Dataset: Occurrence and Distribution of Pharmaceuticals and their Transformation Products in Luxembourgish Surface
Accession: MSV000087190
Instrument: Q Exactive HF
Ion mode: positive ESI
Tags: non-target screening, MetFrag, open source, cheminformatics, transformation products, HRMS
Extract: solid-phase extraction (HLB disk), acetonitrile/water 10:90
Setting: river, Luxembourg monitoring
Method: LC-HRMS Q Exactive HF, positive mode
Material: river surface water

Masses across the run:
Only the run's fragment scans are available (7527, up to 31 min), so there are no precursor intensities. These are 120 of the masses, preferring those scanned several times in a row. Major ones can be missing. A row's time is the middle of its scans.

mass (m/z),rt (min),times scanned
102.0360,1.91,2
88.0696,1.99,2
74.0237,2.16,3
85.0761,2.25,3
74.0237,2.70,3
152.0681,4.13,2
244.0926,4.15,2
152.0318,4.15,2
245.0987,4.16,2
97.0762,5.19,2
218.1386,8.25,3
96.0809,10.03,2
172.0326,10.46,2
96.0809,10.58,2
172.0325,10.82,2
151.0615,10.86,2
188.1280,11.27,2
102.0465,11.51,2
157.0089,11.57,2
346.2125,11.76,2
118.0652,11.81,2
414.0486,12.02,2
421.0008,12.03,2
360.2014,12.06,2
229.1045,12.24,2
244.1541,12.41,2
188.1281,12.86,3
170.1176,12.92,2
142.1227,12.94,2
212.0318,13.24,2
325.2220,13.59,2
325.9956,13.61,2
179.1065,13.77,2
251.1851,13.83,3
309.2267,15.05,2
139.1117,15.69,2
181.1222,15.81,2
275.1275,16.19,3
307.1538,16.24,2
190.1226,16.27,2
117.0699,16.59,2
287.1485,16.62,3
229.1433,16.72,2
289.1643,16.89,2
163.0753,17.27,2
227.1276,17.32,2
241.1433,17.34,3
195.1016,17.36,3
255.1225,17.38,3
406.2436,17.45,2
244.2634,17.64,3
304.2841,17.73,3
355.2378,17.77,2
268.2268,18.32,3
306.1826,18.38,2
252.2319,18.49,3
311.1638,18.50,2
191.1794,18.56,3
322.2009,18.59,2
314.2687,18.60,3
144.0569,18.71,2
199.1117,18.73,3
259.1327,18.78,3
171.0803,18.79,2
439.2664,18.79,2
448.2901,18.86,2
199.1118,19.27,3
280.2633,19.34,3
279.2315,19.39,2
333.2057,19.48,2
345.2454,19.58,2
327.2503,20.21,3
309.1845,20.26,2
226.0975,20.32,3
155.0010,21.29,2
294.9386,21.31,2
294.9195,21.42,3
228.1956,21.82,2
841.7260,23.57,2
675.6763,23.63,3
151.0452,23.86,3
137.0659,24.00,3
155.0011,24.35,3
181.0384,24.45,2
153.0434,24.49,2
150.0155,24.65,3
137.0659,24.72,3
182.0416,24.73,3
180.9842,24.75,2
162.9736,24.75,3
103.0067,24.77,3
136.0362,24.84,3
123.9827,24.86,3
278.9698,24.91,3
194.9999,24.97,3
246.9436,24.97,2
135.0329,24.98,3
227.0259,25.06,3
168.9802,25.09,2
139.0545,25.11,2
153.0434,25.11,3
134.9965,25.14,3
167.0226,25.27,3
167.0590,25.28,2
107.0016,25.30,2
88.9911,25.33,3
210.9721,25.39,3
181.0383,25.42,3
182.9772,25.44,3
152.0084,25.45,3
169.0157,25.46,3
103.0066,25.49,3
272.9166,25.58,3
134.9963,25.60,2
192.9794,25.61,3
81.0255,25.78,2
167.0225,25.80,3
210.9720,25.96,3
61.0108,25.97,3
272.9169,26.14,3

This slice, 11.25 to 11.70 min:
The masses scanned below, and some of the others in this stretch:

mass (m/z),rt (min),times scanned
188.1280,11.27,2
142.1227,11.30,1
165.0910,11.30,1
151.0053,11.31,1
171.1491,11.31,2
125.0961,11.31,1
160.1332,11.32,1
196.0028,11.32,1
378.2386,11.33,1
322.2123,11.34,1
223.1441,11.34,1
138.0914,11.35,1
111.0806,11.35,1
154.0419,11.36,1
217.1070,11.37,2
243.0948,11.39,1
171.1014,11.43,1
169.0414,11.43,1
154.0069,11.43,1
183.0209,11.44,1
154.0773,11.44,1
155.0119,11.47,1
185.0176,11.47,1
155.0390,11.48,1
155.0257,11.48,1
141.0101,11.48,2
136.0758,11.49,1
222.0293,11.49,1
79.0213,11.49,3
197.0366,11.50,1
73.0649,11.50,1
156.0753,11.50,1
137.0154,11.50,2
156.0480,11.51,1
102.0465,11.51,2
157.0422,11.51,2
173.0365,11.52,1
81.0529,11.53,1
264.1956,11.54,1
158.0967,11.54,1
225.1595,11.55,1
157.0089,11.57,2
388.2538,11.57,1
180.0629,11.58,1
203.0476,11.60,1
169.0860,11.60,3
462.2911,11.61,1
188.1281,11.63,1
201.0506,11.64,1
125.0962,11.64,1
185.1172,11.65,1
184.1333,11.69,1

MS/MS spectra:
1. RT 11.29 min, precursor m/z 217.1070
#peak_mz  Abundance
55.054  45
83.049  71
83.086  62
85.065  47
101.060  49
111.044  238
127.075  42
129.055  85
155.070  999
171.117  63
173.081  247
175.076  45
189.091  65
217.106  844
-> Assigned ions: 173.081 C8H13O4+, 155.070 C8H11O3+, 111.044 C6H7O2+. Tentatively Lactone G (AA-DEG), O=C1CCCCC(=O)OCCOCCO1 or a related isomer (C10H16O5, [M+H]+). Estimated probability 0.60.
Ranked candidates for C10H16O5 [M+H]+:
  Lactone G (AA-DEG), O=C1CCCCC(=O)OCCOCCO1 (45%)
  none of these (55%)

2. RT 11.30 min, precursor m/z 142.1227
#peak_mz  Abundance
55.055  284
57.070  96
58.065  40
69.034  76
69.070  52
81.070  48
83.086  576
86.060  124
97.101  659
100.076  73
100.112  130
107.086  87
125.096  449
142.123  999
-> Peaks explained: 97.101 C7H13+, 83.086 C6H11+. Composition C8H16NO+; not identified further. Estimated probability 1.00.

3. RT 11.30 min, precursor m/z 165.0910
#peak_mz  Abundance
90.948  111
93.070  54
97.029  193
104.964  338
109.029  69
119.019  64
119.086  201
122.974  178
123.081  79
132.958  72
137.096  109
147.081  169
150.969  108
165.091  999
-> Fragments: 147.081 C10H11O+, 119.086 C9H11+, 97.029 C5H5O2+. Composition C10H13O2+; not identified further. Estimated probability 0.99.

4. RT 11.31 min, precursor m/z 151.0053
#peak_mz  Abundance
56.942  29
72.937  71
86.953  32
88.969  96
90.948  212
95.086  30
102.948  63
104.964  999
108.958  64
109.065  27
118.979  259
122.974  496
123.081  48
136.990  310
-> Reads as inorganic or metal-containing ion. Estimated probability 0.80.

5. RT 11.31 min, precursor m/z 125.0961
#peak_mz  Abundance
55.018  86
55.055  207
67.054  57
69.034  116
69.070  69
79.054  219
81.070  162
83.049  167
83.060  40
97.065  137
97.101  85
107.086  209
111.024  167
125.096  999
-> Fragments: 107.086 C8H11+, 79.054 C6H7+. Composition C8H13O+; not identified further. Estimated probability 0.96.

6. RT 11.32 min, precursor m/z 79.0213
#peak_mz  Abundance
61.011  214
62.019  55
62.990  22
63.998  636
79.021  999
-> [M+H]+ of C2H6OS: Dimethyl sulfoxide, C[S+](C)[O-]. Estimated probability 0.90.
Ranked candidates for C2H6OS [M+H]+:
  Dimethyl sulfoxide, C[S+](C)[O-] (90%)
  none of these (10%)

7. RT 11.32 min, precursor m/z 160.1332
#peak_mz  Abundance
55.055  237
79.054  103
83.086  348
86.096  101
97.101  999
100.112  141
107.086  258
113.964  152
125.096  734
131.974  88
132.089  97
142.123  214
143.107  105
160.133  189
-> Fragments: 142.123 C8H16NO+, 125.096 C8H13O+, 107.086 C8H11+, 97.101 C7H13+, 83.086 C6H11+, 55.055 C4H7+. Composition C8H18NO2+; not identified further. Estimated probability 1.00.

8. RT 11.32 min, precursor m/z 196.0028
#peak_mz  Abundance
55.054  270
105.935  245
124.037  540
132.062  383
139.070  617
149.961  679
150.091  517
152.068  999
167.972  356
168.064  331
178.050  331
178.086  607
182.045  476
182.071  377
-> Probably not a sample metabolite as such: iron adduct ion, FeC4H12O5+. A better scan would help confirm this. Estimated probability 0.95.

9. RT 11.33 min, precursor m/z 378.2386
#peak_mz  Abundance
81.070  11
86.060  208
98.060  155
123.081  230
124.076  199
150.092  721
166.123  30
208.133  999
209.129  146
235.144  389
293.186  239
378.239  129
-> Ranked ion formulas (unconfirmed): C20H32N3O4+, score 0.83. Top candidate: [M+H]+ of C20H31N3O4. Under C20H32N3O4+: fragments: 293.186 C16H25N2O3+, 235.144 C13H19N2O2+, 208.133 C12H18NO2+, 150.092 C9H12NO+.

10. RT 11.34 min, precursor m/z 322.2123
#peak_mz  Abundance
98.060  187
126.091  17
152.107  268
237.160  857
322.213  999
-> Fragments: 237.160 C13H21N2O2+, 152.107 C9H14NO+, 98.060 C5H8NO+. C17H28N3O3+; most likely C17H27N3O3 as [M+H]+. No structure assigned. Estimated probability 0.73.

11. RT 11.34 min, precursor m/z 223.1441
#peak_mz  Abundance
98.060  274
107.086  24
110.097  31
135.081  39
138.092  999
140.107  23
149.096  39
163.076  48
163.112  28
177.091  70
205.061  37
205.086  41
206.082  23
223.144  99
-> Assigned ions: 138.092 C8H12NO+, 98.060 C5H8NO+. Best ion formula, uncertain: C12H19N2O2+. Estimated probability 0.77.

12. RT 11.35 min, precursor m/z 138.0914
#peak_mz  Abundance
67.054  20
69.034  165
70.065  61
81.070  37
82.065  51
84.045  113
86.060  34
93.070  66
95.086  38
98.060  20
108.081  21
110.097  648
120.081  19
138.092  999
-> Peaks explained: 110.097 C7H12N+, 93.070 C7H9+, 84.045 C4H6NO+, 69.034 C4H5O+. Composition C8H12NO+; not identified further. Estimated probability 1.00.

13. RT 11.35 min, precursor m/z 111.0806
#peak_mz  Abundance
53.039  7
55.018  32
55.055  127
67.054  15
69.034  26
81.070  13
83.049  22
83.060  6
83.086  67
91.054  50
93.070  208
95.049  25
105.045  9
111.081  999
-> Assigned ions: 93.070 C7H9+, 83.086 C6H11+, 55.055 C4H7+, 55.018 C3H3O+. Composition C7H11O+; not identified further. Estimated probability 1.00.

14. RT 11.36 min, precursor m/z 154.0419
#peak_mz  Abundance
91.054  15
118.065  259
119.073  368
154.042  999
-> Peaks explained: 118.065 C8H8N+, 91.054 C7H7+. Composition C8H9ClN+; not identified further. Estimated probability 0.99.
Ranked candidates for C8H8ClN [M+H]+:
  5-chloro-2,3-dihydro-1H-indole, Clc1ccc2c(c1)CCN2 (12%)
  4-chloro-2,3-dihydro-1H-indole, Clc1cccc2c1CCN2 (8%)
  7-chloro-2,3-dihydro-1H-indole, Clc1cccc2c1NCC2 (7%)
  6-chloro-2,3-dihydro-1H-indole, Clc1ccc2c(c1)NCC2 (3%)
  none of these (70%)

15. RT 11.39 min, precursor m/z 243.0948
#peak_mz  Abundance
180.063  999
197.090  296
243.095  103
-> Peaks explained: 197.090 C7H12F3N2O+, 180.063 C7H9F3NO+. Tentatively N(6)-trifluoroacetyl-lysine, NC(CCCCNC(=O)C(F)(F)F)C(=O)O (C8H13F3N2O3, [M+H]+). Estimated probability 0.64.
Ranked candidates for C8H13F3N2O3 [M+H]+:
  N(6)-trifluoroacetyl-lysine, NC(CCCCNC(=O)C(F)(F)F)C(=O)O (64%)
  none of these (36%)

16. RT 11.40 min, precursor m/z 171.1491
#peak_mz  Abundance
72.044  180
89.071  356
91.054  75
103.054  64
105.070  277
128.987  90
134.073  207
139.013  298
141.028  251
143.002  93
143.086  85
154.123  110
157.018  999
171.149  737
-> Fragment formulas: 89.071 C3H9N2O+, 72.044 C3H6NO+. C9H19N2O+; most likely C9H18N2O as [M+H]+. No structure assigned.

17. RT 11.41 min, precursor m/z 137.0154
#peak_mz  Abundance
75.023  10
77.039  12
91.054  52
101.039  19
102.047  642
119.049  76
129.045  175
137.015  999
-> Best ion formula, uncertain: C8H6Cl+. Estimated probability 0.50.

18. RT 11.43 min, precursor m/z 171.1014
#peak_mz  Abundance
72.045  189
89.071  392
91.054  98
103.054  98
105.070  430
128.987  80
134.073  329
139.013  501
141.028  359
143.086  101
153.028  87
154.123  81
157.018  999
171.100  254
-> Fragment formulas: 105.070 C8H9+, 103.054 C8H7+, 91.054 C7H7+. Best ion formula, uncertain: C9H15O3+.

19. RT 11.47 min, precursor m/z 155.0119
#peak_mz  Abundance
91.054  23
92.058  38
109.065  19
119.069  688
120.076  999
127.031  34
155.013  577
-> Probably not a sample metabolite as such: iron adduct ion, FeCH11N2O3+. A better scan would help confirm this. Estimated probability 0.95.

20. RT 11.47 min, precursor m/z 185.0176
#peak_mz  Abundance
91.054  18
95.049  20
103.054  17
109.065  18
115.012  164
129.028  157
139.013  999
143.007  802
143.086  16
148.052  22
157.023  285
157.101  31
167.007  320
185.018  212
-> Best ion formula, uncertain: C9H8ClO2+. What was isolated is the M+2 isotope of that ion.

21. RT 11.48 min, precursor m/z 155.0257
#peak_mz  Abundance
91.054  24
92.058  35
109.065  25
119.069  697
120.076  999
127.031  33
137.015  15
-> Best ion formula, uncertain: C8H8ClO+. May be an in-source fragment.

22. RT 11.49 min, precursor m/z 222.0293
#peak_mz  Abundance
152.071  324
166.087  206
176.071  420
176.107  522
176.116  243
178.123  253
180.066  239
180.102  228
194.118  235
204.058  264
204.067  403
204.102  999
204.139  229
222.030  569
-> Composition C9H10ClNNaO2+; not identified further. This ion alone may not settle the call.

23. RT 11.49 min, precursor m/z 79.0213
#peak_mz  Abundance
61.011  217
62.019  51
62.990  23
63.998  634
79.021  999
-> [M+H]+ of C2H6OS: Dimethyl sulfoxide, C[S+](C)[O-]. Estimated probability 0.90.
Ranked candidates for C2H6OS [M+H]+:
  Dimethyl sulfoxide, C[S+](C)[O-] (90%)
  none of these (10%)

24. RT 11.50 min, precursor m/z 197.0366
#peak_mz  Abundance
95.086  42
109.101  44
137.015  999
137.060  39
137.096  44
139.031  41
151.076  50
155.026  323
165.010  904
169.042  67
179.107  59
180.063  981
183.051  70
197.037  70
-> Fragments: 165.010 C9H6ClO+, 137.015 C8H6Cl+. Best ion formula, uncertain: C10H10ClO2+. Estimated probability 0.51.

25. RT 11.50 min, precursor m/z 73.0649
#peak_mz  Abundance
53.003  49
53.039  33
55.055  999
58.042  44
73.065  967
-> C4H9O+; most likely C4H8O as [M+H]+. No structure assigned. Estimated probability 0.95.
Ranked candidates for C4H8O [M+H]+:
  Butanone, CCC(C)=O (47%)
  2-methylpropanal, CC(C)C=O (11%)
  none of these (42%)

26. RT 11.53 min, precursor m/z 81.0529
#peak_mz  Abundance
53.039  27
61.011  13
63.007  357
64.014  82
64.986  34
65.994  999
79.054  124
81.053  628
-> Best ion formula, uncertain: C5H6N+. What was isolated is the M+1 isotope of that ion.

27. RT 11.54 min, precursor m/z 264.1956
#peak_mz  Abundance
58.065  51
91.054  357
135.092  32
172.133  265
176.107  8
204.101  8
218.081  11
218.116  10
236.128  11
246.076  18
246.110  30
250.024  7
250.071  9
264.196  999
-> C16H26NO2+; most likely C16H26NO2 as [M]+. No structure assigned. A better scan would help confirm this. Estimated probability 0.85.
Ranked candidates for C16H26NO2 [M]+:
  C[N+](C)(CCCCCCC(=O)O)Cc1ccccc1 (in silico) (17%)
  none of these (83%)

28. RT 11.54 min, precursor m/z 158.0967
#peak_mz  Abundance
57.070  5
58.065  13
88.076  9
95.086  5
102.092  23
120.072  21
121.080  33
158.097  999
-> Best ion formula, uncertain: C11H12N+. A better scan would help confirm this.

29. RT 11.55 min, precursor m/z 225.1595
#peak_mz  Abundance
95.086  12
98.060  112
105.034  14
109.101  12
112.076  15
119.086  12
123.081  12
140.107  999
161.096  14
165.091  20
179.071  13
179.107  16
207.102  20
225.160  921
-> Fragment formulas: 140.107 C8H14NO+, 98.060 C5H8NO+. C12H21N2O2+; most likely C12H20N2O2 as [M+H]+. No structure assigned. Estimated probability 0.81.
Ranked candidates for C12H20N2O2 [M+H]+:
  1-[3-(2-oxopyrrolidin-1-yl)butyl]pyrrolidin-2-one, CC(CCN1CCCC1=O)N1CCCC1=O (45%)
  1-[4-(2-oxopyrrolidin-1-yl)butyl]pyrrolidin-2-one, O=C1CCCN1CCCCN1CCCC1=O (4%)
  none of these (51%)

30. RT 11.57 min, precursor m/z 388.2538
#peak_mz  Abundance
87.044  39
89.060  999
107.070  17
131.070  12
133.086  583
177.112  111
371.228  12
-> Assigned product ions: 133.086 C6H13O3+, 89.060 C4H9O2+. Tentatively Octaethylene glycol, OCCOCCOCCOCCOCCOCCOCCOCCO (C16H34O9, [M+NH4]+). Estimated probability 0.69.
Ranked candidates for C16H34O9 [M+NH4]+:
  Octaethylene glycol, OCCOCCOCCOCCOCCOCCOCCOCCO (69%)
  none of these (31%)

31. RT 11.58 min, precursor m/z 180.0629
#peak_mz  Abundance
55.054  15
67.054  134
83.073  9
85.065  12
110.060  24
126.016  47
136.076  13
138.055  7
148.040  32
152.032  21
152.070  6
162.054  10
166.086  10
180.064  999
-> Peaks explained: 126.016 C3H3F3NO+, 110.060 C6H8NO+, 67.054 C5H7+. Best ion formula, uncertain: C7H9F3NO+. May be an in-source fragment. Estimated probability 0.54.

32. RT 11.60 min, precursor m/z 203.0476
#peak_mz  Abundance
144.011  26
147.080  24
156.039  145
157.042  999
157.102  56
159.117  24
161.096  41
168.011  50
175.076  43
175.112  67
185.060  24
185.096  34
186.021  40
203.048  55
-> Best ion formula, uncertain: C7H9N2O5+. What was isolated is the M+2 isotope of that ion.

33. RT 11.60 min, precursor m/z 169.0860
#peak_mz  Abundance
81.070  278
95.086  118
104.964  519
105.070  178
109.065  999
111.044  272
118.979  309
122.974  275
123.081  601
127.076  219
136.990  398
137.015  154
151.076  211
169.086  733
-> Neutral losses: H2O to 151.076, C2H2O to 127.076, CH2O2 to 123.081, C2H4O2 to 109.065. Low-mass fragments fit 127.076 C7H11O2+, 123.081 C8H11O+, 111.044 C6H7O2+, 109.065 C7H9O+, 81.070 C6H9+.

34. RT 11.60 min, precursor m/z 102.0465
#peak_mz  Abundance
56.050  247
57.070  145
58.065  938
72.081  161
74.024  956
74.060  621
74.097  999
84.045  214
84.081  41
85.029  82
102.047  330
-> No annotation.

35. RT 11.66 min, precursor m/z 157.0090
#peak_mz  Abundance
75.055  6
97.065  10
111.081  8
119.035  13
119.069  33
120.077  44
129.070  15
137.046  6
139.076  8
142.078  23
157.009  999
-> No annotation.

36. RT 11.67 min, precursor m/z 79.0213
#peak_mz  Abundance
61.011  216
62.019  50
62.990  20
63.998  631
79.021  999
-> [M+H]+ of C2H6OS: Dimethyl sulfoxide, C[S+](C)[O-]. Estimated probability 0.90.
Ranked candidates for C2H6OS [M+H]+:
  Dimethyl sulfoxide, C[S+](C)[O-] (90%)
  none of these (10%)

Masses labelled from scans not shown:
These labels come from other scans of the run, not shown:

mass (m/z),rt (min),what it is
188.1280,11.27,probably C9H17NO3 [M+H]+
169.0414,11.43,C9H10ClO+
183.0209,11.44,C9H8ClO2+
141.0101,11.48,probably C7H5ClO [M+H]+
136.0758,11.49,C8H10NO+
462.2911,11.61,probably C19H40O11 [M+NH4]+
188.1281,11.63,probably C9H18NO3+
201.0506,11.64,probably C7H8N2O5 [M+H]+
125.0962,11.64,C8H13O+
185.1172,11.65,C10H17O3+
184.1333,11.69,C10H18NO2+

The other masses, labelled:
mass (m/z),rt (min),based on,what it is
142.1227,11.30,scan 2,C8H16NO+
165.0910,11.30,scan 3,C10H13O2+
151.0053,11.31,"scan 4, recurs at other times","probably an inorganic or metal-containing ion (perhaps background, or a peak's tail)"
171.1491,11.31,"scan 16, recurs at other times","probably C9H18N2O [M+H]+ (perhaps background, or a peak's tail)"
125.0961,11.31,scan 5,C8H13O+
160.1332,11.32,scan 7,C8H18NO2+
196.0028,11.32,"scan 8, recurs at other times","probably an iron adduct ion (perhaps background, or a peak's tail)"
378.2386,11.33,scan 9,unassigned
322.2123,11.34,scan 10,probably C17H27N3O3 [M+H]+
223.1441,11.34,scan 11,tentatively C12H19N2O2+
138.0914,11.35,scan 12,C8H12NO+
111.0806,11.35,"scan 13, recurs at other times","C7H11O+ (perhaps background, or a peak's tail)"
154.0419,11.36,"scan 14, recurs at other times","C8H9ClN+ (perhaps background, or a peak's tail)"
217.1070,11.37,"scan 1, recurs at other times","tentatively Lactone G (AA-DEG) or an isomer, C10H16O5 [M+H]+, usually a lab contaminant (perhaps background, or a peak's tail)"
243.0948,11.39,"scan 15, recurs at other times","tentatively N(6)-trifluoroacetyl-lysine, C8H13F3N2O3 [M+H]+ (perhaps background, or a peak's tail)"
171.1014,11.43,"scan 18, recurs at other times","tentatively C9H15O3+ (perhaps background, or a peak's tail)"
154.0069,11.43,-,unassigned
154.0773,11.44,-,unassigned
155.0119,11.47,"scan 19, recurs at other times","probably an iron adduct ion (perhaps background, or a peak's tail)"
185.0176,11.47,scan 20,perhaps an isotope peak of C9H8ClO2+
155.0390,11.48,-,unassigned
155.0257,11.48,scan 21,tentatively C8H8ClO+
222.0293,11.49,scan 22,probably C9H10ClNNaO2+
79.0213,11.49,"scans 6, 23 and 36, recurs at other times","Dimethyl sulfoxide, C2H6OS [M+H]+, usually a lab contaminant (perhaps background, or a peak's tail)"
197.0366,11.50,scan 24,tentatively C10H10ClO2+
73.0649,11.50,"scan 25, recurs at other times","probably C4H8O [M+H]+ (perhaps background, or a peak's tail)"
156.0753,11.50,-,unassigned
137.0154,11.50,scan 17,tentatively C8H6Cl+
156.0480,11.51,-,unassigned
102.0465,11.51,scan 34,unassigned
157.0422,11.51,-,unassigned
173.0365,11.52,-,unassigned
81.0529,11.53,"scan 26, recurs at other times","perhaps an isotope peak of C5H6N+ (perhaps background, or a peak's tail)"
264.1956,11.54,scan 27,probably C16H26NO2 [M]+
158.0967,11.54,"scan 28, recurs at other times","tentatively C11H12N+ (perhaps background, or a peak's tail)"
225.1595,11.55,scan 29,probably C12H20N2O2 [M+H]+
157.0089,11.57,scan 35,unassigned
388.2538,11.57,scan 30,"tentatively Octaethylene glycol, C16H34O9 [M+NH4]+, usually a lab contaminant"
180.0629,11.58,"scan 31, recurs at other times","tentatively C7H9F3NO+ (perhaps background, or a peak's tail)"
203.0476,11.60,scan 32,perhaps an isotope peak of C7H9N2O5+
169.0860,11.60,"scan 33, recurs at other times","unassigned (perhaps background, or a peak's tail)"